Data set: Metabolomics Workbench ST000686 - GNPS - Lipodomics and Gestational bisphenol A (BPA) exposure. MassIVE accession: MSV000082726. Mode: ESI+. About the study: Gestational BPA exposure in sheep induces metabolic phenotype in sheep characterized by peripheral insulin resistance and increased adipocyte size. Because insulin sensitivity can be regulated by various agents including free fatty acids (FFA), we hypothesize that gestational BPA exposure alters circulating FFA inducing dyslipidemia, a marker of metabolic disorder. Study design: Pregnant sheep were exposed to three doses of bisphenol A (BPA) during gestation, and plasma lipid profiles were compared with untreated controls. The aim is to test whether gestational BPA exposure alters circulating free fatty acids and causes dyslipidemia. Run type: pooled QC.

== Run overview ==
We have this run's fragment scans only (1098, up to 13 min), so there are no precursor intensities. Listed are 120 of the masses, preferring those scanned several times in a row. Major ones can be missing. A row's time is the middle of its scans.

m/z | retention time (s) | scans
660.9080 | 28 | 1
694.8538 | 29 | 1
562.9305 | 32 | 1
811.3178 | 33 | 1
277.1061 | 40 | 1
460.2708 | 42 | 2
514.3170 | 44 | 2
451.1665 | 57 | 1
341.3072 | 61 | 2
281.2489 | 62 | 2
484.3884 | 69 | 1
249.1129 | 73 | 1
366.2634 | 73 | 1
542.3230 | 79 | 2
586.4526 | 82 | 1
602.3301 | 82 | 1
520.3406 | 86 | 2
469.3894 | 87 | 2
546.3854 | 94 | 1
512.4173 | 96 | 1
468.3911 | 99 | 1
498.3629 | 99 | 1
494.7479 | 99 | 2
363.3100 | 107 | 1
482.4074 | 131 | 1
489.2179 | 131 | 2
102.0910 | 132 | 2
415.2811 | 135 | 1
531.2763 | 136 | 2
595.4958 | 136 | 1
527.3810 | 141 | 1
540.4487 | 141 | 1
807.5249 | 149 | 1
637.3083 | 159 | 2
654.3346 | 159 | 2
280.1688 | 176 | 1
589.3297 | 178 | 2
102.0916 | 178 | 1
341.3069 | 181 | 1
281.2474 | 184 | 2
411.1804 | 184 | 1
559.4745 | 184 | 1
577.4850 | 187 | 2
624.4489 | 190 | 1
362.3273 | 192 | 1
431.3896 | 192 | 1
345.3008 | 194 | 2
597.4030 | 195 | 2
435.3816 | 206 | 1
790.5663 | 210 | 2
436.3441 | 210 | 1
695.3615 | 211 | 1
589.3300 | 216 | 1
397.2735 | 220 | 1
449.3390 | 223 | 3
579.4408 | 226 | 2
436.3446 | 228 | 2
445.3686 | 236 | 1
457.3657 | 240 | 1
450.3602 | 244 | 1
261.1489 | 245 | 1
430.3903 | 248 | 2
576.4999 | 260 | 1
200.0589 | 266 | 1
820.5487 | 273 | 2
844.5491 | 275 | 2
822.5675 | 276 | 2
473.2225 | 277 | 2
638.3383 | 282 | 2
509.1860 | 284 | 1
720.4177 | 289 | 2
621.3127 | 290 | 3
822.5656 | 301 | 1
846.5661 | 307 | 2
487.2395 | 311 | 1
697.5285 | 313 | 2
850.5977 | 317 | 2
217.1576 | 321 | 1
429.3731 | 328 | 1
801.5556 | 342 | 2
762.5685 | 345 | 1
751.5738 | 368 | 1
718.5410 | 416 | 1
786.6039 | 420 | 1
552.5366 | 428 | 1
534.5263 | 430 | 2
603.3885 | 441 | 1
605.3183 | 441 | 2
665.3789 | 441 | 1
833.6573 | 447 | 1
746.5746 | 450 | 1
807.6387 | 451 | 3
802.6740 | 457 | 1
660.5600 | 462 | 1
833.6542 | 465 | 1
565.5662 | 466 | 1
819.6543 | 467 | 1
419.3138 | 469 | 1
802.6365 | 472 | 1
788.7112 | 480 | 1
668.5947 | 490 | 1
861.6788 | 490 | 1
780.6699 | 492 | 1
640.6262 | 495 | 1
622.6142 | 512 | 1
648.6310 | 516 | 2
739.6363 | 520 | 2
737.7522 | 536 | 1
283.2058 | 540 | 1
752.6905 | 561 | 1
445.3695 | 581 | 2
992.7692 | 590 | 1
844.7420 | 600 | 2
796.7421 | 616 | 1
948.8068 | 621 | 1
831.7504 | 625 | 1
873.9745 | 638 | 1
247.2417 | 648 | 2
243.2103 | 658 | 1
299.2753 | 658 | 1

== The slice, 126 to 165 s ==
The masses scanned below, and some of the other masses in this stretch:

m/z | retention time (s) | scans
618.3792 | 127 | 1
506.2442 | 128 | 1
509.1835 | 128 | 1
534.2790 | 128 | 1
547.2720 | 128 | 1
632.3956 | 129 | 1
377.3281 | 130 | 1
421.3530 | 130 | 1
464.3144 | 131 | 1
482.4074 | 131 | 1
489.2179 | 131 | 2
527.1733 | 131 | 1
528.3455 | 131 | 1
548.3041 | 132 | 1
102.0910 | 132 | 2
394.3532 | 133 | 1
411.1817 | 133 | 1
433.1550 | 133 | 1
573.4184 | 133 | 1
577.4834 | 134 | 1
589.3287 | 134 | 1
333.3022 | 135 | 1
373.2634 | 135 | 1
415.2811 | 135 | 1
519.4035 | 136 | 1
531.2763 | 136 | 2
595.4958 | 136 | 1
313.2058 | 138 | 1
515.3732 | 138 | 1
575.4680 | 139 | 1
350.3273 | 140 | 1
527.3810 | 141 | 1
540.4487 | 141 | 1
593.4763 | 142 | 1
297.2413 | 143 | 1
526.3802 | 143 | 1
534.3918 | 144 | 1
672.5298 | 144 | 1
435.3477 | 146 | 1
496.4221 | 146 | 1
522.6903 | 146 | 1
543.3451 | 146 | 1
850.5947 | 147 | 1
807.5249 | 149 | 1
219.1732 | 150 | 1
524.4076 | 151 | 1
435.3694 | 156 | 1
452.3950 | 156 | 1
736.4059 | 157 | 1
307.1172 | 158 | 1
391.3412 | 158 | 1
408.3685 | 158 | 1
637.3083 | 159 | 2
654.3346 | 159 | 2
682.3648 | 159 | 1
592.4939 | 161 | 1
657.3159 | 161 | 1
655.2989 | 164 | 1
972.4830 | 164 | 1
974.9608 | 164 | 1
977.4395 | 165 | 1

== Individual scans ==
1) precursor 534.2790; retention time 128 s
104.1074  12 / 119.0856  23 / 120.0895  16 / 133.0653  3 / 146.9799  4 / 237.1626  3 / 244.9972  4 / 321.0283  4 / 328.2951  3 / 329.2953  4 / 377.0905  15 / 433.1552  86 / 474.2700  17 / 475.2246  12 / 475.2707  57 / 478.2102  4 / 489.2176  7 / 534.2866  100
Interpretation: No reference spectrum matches. Formula candidates: C29H41KN3O4+, score 0.39. By mass alone: 119.0856 C9H11+, 104.1074 C5H14NO+.

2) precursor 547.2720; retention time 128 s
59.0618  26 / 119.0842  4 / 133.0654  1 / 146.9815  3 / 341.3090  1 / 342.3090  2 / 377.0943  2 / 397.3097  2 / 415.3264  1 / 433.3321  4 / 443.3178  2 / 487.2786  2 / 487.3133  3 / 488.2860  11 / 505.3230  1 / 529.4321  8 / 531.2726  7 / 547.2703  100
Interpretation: Best ion formula, uncertain: C25H45N2O7P2+. Another ion of the same compound would help confirm this.

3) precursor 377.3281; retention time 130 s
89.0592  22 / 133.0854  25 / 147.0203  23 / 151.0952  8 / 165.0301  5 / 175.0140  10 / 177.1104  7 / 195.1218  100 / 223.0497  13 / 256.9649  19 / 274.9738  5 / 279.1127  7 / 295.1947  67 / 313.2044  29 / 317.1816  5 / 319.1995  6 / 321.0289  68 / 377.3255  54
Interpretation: [M+H]+ of C21H44O5; a weak lead is 2-[2-[2-(2-tridecoxyethoxy)ethoxy]ethoxy]ethanol, CCCCCCCCCCCCCOCCOCCOCCOCCO or something close to it.

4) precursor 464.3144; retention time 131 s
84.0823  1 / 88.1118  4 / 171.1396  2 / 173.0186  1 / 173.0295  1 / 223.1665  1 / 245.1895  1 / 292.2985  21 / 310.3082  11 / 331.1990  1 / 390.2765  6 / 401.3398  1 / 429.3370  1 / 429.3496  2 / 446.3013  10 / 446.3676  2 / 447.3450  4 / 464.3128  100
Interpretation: Lipid LPE O-18:2 (C23H46NO6P, [M+H]+); chains and positions are not fixed.
Peak assignments: 88.1118 = C5H14N+; 292.2985 = C20H38N+; 310.3082 = C20H40NO+; 390.2765 = C20H41NO4P+ (C3H6O2 lost); 446.3013 = C23H45NO5P+ (H2O lost); 464.3128 = precursor

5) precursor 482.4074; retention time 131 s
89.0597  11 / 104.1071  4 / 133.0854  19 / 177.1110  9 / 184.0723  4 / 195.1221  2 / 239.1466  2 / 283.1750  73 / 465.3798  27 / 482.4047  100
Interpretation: Ion C25H56NO7+, likely [M+NH4]+ of C25H52O7; structure open. Class: Organooxygen compounds.
Structure candidates for C25H52O7 [M+NH4]+, most likely first: CCCCCCCCCCCCCOCCOCCOCCOCCOCCOCCO 0.22; CCCCCCCCCCCC(C)OCCOCCOCCOCCOCCOCCO (in silico) 0.10; other 0.68
Peak assignments: 283.1750 = C12H27O7+; 465.3798 = C25H53O7+ (NH3 lost); 482.4047 = precursor

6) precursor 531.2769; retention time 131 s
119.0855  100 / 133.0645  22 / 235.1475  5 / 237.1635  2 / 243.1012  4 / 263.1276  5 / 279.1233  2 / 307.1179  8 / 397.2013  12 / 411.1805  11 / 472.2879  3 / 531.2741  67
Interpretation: Best ion formula, uncertain: C33H39O6+. Another ion of the same compound would help confirm this.
Peak assignments: 119.0855 = C9H11+; 133.0645 = C9H9O+; 235.1475 = C18H19+; 263.1276 = C15H19O4+; 307.1179 = C16H19O6+; 397.2013 = C24H29O5+; 411.1805 = C24H27O6+; 531.2741 = precursor

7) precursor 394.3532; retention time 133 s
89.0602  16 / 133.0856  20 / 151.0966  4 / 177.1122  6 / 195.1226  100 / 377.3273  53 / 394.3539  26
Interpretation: Appears at about the same time as scan 3, and together they fit one molecule, C21H44O5, as [M+H]+ there and [M+NH4]+ here. That would make the ion C21H48NO5+.
Structure candidates for C21H44O5 [M+NH4]+, most likely first: 2-[2-[2-(2-tridecoxyethoxy)ethoxy]ethoxy]ethanol, CCCCCCCCCCCCCOCCOCCOCCOCCO 0.26; 2-[2-[2-[2-(11-methyldodecoxy)ethoxy]ethoxy]ethoxy]ethanol, CC(C)CCCCCCCCCCOCCOCCOCCOCCO 0.03; other 0.71
Peak assignments: 151.0966 = C6H15O4+; 195.1226 = C8H19O5+; 377.3273 = C21H45O5+ (NH3 lost); 394.3539 = precursor

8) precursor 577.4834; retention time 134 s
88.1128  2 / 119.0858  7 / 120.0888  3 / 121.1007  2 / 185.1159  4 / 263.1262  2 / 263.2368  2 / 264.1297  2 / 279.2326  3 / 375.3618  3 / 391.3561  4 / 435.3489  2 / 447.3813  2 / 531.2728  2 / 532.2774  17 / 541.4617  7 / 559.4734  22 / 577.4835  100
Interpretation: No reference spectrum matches. Formula: undetermined. Losses from the precursor: H2O to 559.4734, 2 H2O to 541.4617. By mass alone: 119.0858 C9H11+, 88.1128 C5H14N+.

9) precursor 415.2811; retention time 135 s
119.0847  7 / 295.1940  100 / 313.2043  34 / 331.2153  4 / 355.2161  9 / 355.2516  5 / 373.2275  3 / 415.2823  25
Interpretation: Best ion formula, uncertain: C21H44KO5+. Another ion of the same compound would help confirm this. Much of the strong signal is not assigned to this ion.

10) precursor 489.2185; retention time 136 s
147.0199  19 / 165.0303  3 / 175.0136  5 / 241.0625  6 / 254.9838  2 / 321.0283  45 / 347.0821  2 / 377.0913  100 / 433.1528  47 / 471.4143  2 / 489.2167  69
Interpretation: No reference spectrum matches. Formula candidates: C28H35NaO4P+, score 0.09. Losses from the precursor: C4H8 to 433.1528.

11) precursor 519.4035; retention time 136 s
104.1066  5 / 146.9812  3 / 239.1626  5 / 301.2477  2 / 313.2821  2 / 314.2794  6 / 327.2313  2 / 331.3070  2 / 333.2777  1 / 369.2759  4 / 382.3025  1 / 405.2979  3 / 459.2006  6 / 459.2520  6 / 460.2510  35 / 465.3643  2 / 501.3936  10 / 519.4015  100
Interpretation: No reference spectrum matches. Formula: undetermined. Losses from the precursor: H2O to 501.3936. By mass alone: 104.1066 C5H14NO+.

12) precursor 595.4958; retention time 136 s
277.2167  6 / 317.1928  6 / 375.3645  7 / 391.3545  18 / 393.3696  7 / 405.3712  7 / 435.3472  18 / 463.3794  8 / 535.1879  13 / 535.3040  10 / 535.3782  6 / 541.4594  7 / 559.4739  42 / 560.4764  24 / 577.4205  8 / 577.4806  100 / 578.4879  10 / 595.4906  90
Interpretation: Ion C36H67O6+, likely [M+H]+ of C36H66O6; structure open.
Peak assignments: 277.2167 = C18H29O2+; 317.1928 = C16H29O6+; 375.3645 = C26H47O+; 391.3545 = C26H47O2+; 393.3696 = C26H49O2+; 405.3712 = C27H49O2+; 435.3472 = C27H47O4+; 463.3794 = C29H51O4+; 541.4594 = C36H61O3+ (3 H2O lost); 559.4739 = C36H63O4+ (2 H2O lost); 577.4806 = C36H65O5+ (H2O lost); 595.4906 = precursor

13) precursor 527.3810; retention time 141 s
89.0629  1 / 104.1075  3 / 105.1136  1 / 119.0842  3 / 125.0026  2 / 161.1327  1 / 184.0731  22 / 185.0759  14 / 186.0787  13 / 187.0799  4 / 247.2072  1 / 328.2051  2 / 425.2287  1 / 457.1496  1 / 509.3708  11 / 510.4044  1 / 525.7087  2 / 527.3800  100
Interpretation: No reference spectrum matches. Formula: undetermined. Losses from the precursor: H2O to 509.3708. By mass alone: 104.1075 C5H14NO+.

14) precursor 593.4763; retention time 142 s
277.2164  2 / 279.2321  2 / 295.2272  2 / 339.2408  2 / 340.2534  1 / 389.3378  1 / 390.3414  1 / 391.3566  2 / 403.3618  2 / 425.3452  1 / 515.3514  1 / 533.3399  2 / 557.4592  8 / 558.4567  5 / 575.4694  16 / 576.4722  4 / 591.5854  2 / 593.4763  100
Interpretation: The ion is C36H65O6+. Class: Fatty Acyls.
Peak assignments: 277.2164 = C18H29O2+; 279.2321 = C18H31O2+; 295.2272 = C18H31O3+; 389.3378 = C26H45O2+; 391.3566 = C26H47O2+; 557.4592 = C36H61O4+ (2 H2O lost); 575.4694 = C36H63O5+ (H2O lost); 593.4763 = precursor

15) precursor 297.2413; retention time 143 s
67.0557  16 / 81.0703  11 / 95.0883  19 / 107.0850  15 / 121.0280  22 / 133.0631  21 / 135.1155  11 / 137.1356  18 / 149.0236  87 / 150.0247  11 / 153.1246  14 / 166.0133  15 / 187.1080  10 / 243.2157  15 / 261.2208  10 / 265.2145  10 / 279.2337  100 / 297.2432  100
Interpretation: Best ion formula, uncertain: C18H33O3+.

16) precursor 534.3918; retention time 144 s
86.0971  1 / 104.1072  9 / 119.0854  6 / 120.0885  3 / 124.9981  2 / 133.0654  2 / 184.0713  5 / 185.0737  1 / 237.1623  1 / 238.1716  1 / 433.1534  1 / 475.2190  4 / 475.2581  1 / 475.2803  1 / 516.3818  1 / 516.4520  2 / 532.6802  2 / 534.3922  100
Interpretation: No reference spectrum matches. Formula: undetermined. By mass alone: 119.0854 C9H11+, 104.1072 C5H14NO+, 86.0971 C5H12N+. Often a marker: 104.1072 (choline); isomers are possible.

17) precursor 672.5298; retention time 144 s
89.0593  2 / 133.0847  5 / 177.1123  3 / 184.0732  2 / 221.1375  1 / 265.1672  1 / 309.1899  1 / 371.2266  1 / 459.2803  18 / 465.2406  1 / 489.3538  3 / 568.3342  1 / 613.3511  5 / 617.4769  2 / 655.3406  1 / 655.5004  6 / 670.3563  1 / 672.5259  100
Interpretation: Ion C34H74NO11+, likely [M+NH4]+ of C34H70O11; structure open.
Structure candidates for C34H70O11 [M+NH4]+, most likely first: CCCCCCCCCCCCCCOCCOCCOCCOCCOCCOCCOCCOCCOCCOCCO 0.35; CCCCCCCCCCCCC(C)OCCOCCOCCOCCOCCOCCOCCOCCOCCOCCO (in silico) 0.05; other 0.60
Peak assignments: 89.0593 = C4H9O2+; 133.0847 = C6H13O3+; 177.1123 = C8H17O4+; 309.1899 = C14H29O7+; 371.2266 = C16H35O9+; 459.2803 = C20H43O11+; 655.5004 = C34H71O11+ (NH3 lost); 672.5259 = precursor

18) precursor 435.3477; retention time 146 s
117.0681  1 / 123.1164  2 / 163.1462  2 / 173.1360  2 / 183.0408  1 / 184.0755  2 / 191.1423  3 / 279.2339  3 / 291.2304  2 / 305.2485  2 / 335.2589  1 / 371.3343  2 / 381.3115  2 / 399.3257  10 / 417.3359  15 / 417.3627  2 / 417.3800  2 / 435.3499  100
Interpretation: Formula only (level 4): ion C27H47O4+; adduct uncertain.
Peak assignments: 123.1164 = C9H15+; 191.1423 = C13H19O+; 279.2339 = C18H31O2+; 291.2304 = C19H31O2+; 305.2485 = C20H33O2+; 335.2589 = C21H35O3+; 381.3115 = C27H41O+ (3 H2O lost); 399.3257 = C27H43O2+ (2 H2O lost); 417.3359 = C27H45O3+ (H2O lost); 435.3499 = precursor

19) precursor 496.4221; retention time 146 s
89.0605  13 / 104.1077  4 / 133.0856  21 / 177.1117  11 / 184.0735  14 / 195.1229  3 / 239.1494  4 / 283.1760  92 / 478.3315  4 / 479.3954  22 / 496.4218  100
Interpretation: Ion C26H58NO7+, likely [M+NH4]+ of C26H54O7; structure open. Class: Organooxygen compounds.
Structure candidates for C26H54O7 [M+NH4]+, most likely first: 3,6,9,12,15,18-Hexaoxadotriacontan-1-ol, CCCCCCCCCCCCCCOCCOCCOCCOCCOCCOCCO 0.48; CCCCCCCCCCCCC(C)OCCOCCOCCOCCOCCOCCO (in silico) 0.05; other 0.47
Peak assignments: 283.1760 = C12H27O7+; 479.3954 = C26H55O7+ (NH3 lost); 496.4218 = precursor

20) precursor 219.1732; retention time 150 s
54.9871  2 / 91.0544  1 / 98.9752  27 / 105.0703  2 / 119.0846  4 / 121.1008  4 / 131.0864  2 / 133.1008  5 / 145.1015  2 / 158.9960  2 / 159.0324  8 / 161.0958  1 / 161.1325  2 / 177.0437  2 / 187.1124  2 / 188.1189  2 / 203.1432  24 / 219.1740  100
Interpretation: The ion is C15H23O+.
Peak assignments: 91.0544 = C7H7+; 105.0703 = C8H9+; 119.0846 = C9H11+; 121.1008 = C9H13+ (C6H10O lost); 131.0864 = C10H11+ (C5H12O lost); 133.1008 = C10H13+ (C5H10O lost); 145.1015 = C11H13+ (C4H10O lost); 161.0958 = C11H13O+ (C4H10 lost); 161.1325 = C12H17+ (C3H6O lost); 203.1432 = C14H19O+ (CH4 lost); 219.1740 = precursor

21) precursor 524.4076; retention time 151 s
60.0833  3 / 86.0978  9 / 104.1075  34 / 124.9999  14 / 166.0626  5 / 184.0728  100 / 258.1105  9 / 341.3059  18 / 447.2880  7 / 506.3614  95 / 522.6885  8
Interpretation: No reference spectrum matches. Formula: undetermined. By mass alone: 104.1075 C5H14NO+, 86.0978 C5H12N+. Often a marker: 104.1075 (choline); isomers are possible.

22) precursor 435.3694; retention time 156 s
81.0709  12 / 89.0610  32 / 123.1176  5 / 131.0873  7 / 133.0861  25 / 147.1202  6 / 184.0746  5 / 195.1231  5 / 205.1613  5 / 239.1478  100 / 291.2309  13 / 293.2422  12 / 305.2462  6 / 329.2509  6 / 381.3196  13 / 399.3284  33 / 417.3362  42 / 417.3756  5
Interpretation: Best ion formula, uncertain: C24H51O6+.
Structure candidates for C24H50O6 [M+H]+, most likely first: CCCCCCCCCCCCCCOCCOCCOCCOCCOCCO 0.38; other 0.62
Peak assignments: 81.0709 = C6H9+; 123.1176 = C9H15+; 195.1231 = C8H19O5+; 239.1478 = C10H23O6+

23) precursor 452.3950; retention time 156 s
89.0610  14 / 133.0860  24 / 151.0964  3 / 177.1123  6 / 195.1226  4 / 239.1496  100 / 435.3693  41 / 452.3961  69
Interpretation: Ion C24H54NO6+, likely [M+NH4]+ of C24H50O6; structure open. Class: Organooxygen compounds.
Structure candidates for C24H50O6 [M+NH4]+, most likely first: CCCCCCCCCCCCCCOCCOCCOCCOCCOCCO 0.43; CCCCCCCCCCCCC(C)OCCOCCOCCOCCOCCO (in silico) 0.05; other 0.52
Peak assignments: 239.1496 = C10H23O6+; 435.3693 = C24H51O6+ (NH3 lost); 452.3961 = precursor

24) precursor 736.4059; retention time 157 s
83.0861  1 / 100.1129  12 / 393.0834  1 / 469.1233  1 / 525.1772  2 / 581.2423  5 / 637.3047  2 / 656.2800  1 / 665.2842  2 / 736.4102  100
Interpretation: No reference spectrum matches. Formula: undetermined. By mass alone: 100.1129 C6H14N+, 83.0861 C6H11+.

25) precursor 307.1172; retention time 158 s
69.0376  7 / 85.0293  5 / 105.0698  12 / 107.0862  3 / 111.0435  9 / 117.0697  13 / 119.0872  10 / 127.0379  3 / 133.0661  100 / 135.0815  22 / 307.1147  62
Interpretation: The ion is C16H19O6+.

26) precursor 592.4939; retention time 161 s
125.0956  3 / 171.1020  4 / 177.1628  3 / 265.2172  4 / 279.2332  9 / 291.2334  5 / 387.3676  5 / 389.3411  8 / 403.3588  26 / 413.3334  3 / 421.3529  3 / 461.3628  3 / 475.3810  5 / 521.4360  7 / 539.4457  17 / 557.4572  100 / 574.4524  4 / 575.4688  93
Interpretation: Ion C36H66NO5+, likely [M+NH4]+ of C36H62O5; structure open.
Peak assignments: 265.2172 = C17H29O2+; 279.2332 = C18H31O2+; 291.2334 = C19H31O2+; 389.3411 = C26H45O2+; 403.3588 = C27H47O2+; 521.4360 = C36H57O2+; 539.4457 = C36H59O3+ (2 H2O + NH3 lost); 557.4572 = C36H61O4+ (H2O + NH3 lost); 575.4688 = C36H63O5+ (NH3 lost)

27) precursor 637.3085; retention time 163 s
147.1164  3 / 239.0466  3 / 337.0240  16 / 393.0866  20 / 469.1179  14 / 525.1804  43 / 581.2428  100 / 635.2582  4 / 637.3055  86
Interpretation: Best ion formula, uncertain: C33H51O8P2+. Another ion of the same compound would help confirm this.
Peak assignments: 393.0866 = C15H23O8P2+; 469.1179 = C21H27O8P2+; 525.1804 = C25H35O8P2+; 581.2428 = C29H43O8P2+ (C4H8 lost); 637.3055 = precursor

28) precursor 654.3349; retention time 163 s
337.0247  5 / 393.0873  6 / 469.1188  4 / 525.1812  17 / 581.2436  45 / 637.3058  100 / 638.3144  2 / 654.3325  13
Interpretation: Tentatively CC(C)(C)c1ccc(OP2(=O)OCC3(CO2)COP(=O)(Oc2ccc(C(C)(C)C)cc2C(C)(C)C)OC3)c(C(C)(C)C)c1 (C33H50O8P2, [M+NH4]+).
Structure candidates for C33H50O8P2 [M+NH4]+, most likely first: CC(C)(C)c1ccc(OP2(=O)OCC3(CO2)COP(=O)(Oc2ccc(C(C)(C)C)cc2C(C)(C)C)OC3)c(C(C)(C)C)c1 0.63; other 0.37
Peak assignments: 393.0873 = C15H23O8P2+; 525.1812 = C25H35O8P2+; 581.2436 = C29H43O8P2+ (C4H11N lost); 637.3058 = C33H51O8P2+ (NH3 lost); 654.3325 = precursor

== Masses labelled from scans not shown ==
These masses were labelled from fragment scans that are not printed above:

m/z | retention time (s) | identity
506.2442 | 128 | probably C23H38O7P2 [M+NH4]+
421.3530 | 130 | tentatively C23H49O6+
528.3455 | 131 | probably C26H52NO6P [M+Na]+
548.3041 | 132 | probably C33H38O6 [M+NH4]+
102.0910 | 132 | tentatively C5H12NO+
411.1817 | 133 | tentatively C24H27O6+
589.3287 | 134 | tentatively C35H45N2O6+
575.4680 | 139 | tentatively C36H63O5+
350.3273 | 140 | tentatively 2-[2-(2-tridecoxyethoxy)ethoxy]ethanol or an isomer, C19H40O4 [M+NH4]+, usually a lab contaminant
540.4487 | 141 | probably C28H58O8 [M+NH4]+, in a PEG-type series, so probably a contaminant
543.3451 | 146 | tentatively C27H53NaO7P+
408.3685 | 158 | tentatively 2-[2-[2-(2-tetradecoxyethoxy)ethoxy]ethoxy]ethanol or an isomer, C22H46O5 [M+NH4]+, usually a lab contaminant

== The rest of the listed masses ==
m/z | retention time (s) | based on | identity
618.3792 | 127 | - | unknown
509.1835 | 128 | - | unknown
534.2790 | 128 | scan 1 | unknown
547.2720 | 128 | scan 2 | tentatively C25H45N2O7P2+
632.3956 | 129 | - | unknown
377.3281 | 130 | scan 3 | tentatively 2-[2-[2-(2-tridecoxyethoxy)ethoxy]ethoxy]ethanol or an isomer, C21H44O5 [M+H]+, usually a lab contaminant
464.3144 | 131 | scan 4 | LPE O-18:2, C23H46NO6P [M+H]+
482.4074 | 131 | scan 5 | probably C25H52O7 [M+NH4]+, in a PEG-type series, so probably a contaminant
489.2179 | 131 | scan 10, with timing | probably [M+H]+ of the molecule that gives 506.2442 (C23H38O7P2)
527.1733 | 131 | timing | probably [M+K]+ of the molecule that gives 506.2442 (C23H38O7P2)
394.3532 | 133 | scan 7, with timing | probably [M+NH4]+ of the molecule that gives 377.3281 (C21H44O5), usually a lab contaminant
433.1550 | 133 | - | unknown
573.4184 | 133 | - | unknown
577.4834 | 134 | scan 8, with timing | probably [M+H-H2O]+ of the molecule that gives 595.4958 (C36H66O6)
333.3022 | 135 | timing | probably [M+H]+ of the molecule that gives 350.3273 (tentatively 2-[2-(2-tridecoxyethoxy)ethoxy]ethanol or an isomer), usually a lab contaminant
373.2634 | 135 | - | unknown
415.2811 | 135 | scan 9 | tentatively C21H44KO5+ (the spectrum may be mixed)
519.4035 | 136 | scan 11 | unknown
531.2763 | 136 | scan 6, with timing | probably [M+H]+ of the molecule that gives 548.3041 (C33H38O6)
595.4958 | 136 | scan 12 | probably C36H66O6 [M+H]+
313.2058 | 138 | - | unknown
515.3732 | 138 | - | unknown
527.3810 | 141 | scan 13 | unknown
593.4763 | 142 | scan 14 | C36H65O6+
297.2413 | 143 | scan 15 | tentatively C18H33O3+
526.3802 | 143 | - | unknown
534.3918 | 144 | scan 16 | unknown
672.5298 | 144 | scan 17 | probably C34H70O11 [M+NH4]+, in a PEG-type series, so probably a contaminant
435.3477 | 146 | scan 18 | C27H47O4+
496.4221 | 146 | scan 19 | probably C26H54O7 [M+NH4]+, in a PEG-type series, so probably a contaminant
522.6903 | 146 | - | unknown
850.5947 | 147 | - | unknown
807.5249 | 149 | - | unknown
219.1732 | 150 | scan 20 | C15H23O+
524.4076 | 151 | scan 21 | unknown
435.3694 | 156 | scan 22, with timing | probably [M+H]+ of the molecule that gives 452.3950 (C24H50O6), in a PEG-type series, so probably a contaminant
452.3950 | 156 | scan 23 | probably C24H50O6 [M+NH4]+, in a PEG-type series, so probably a contaminant
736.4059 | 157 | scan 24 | unknown
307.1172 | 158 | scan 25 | probably C16H19O6+
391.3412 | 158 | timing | probably [M+H]+ of the molecule that gives 408.3685 (C22H46O5), usually a lab contaminant
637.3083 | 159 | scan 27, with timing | probably [M+H]+ of the molecule that gives 654.3346 (C33H50O8P2), usually a lab contaminant
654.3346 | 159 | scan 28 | tentatively CC(C)(C)c1ccc(OP2(=O)OCC3(CO2)COP(=O)(Oc2ccc(C(C)(C)C)cc2C(C)(C)C)OC3)c(C(C)(C)C)c1, C33H50O8P2 [M+NH4]+, usually a lab contaminant
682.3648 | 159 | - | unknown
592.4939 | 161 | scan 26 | probably C36H62O5 [M+NH4]+
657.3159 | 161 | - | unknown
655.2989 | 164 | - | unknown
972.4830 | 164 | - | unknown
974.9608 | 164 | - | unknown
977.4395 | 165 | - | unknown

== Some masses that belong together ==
- At 128 s, 3 masses probably come from one molecule, C23H38O7P2: 506.2442 [M+NH4]+, 489.2179 [M+H]+ and 527.1733 [M+K]+.
- At 130 s, 2 masses probably come from one molecule, tentatively 2-[2-[2-(2-tridecoxyethoxy)ethoxy]ethoxy]ethanol or an isomer (C21H44O5), usually a lab contaminant: 377.3281 [M+H]+ and 394.3532 [M+NH4]+.
- At 132 s, 2 masses probably come from one molecule, C33H38O6: 548.3041 [M+NH4]+ and 531.2763 [M+H]+.
- At 136 s, 2 masses probably come from one molecule, C36H66O6: 595.4958 [M+H]+ and 577.4834 [M+H-H2O]+.
- At 140 s, 2 masses probably come from one molecule, tentatively 2-[2-(2-tridecoxyethoxy)ethoxy]ethanol or an isomer (C19H40O4), usually a lab contaminant: 350.3273 [M+NH4]+ and 333.3022 [M+H]+.
- At 156 s, 2 masses probably come from one molecule, C24H50O6, in a PEG-type series, so probably a contaminant: 452.3950 [M+NH4]+ and 435.3694 [M+H]+.
- At 158 s, 2 masses probably come from one molecule, tentatively 2-[2-[2-(2-tetradecoxyethoxy)ethoxy]ethoxy]ethanol or an isomer (C22H46O5), usually a lab contaminant: 408.3685 [M+NH4]+ and 391.3412 [M+H]+.
- At 159 s, 2 masses probably come from one molecule, tentatively CC(C)(C)c1ccc(OP2(=O)OCC3(CO2)COP(=O)(Oc2ccc(C(C)(C)C)cc2C(C)(C)C)OC3)c(C(C)(C)C)c1 (C33H50O8P2), usually a lab contaminant: 654.3346 [M+NH4]+ and 637.3083 [M+H]+.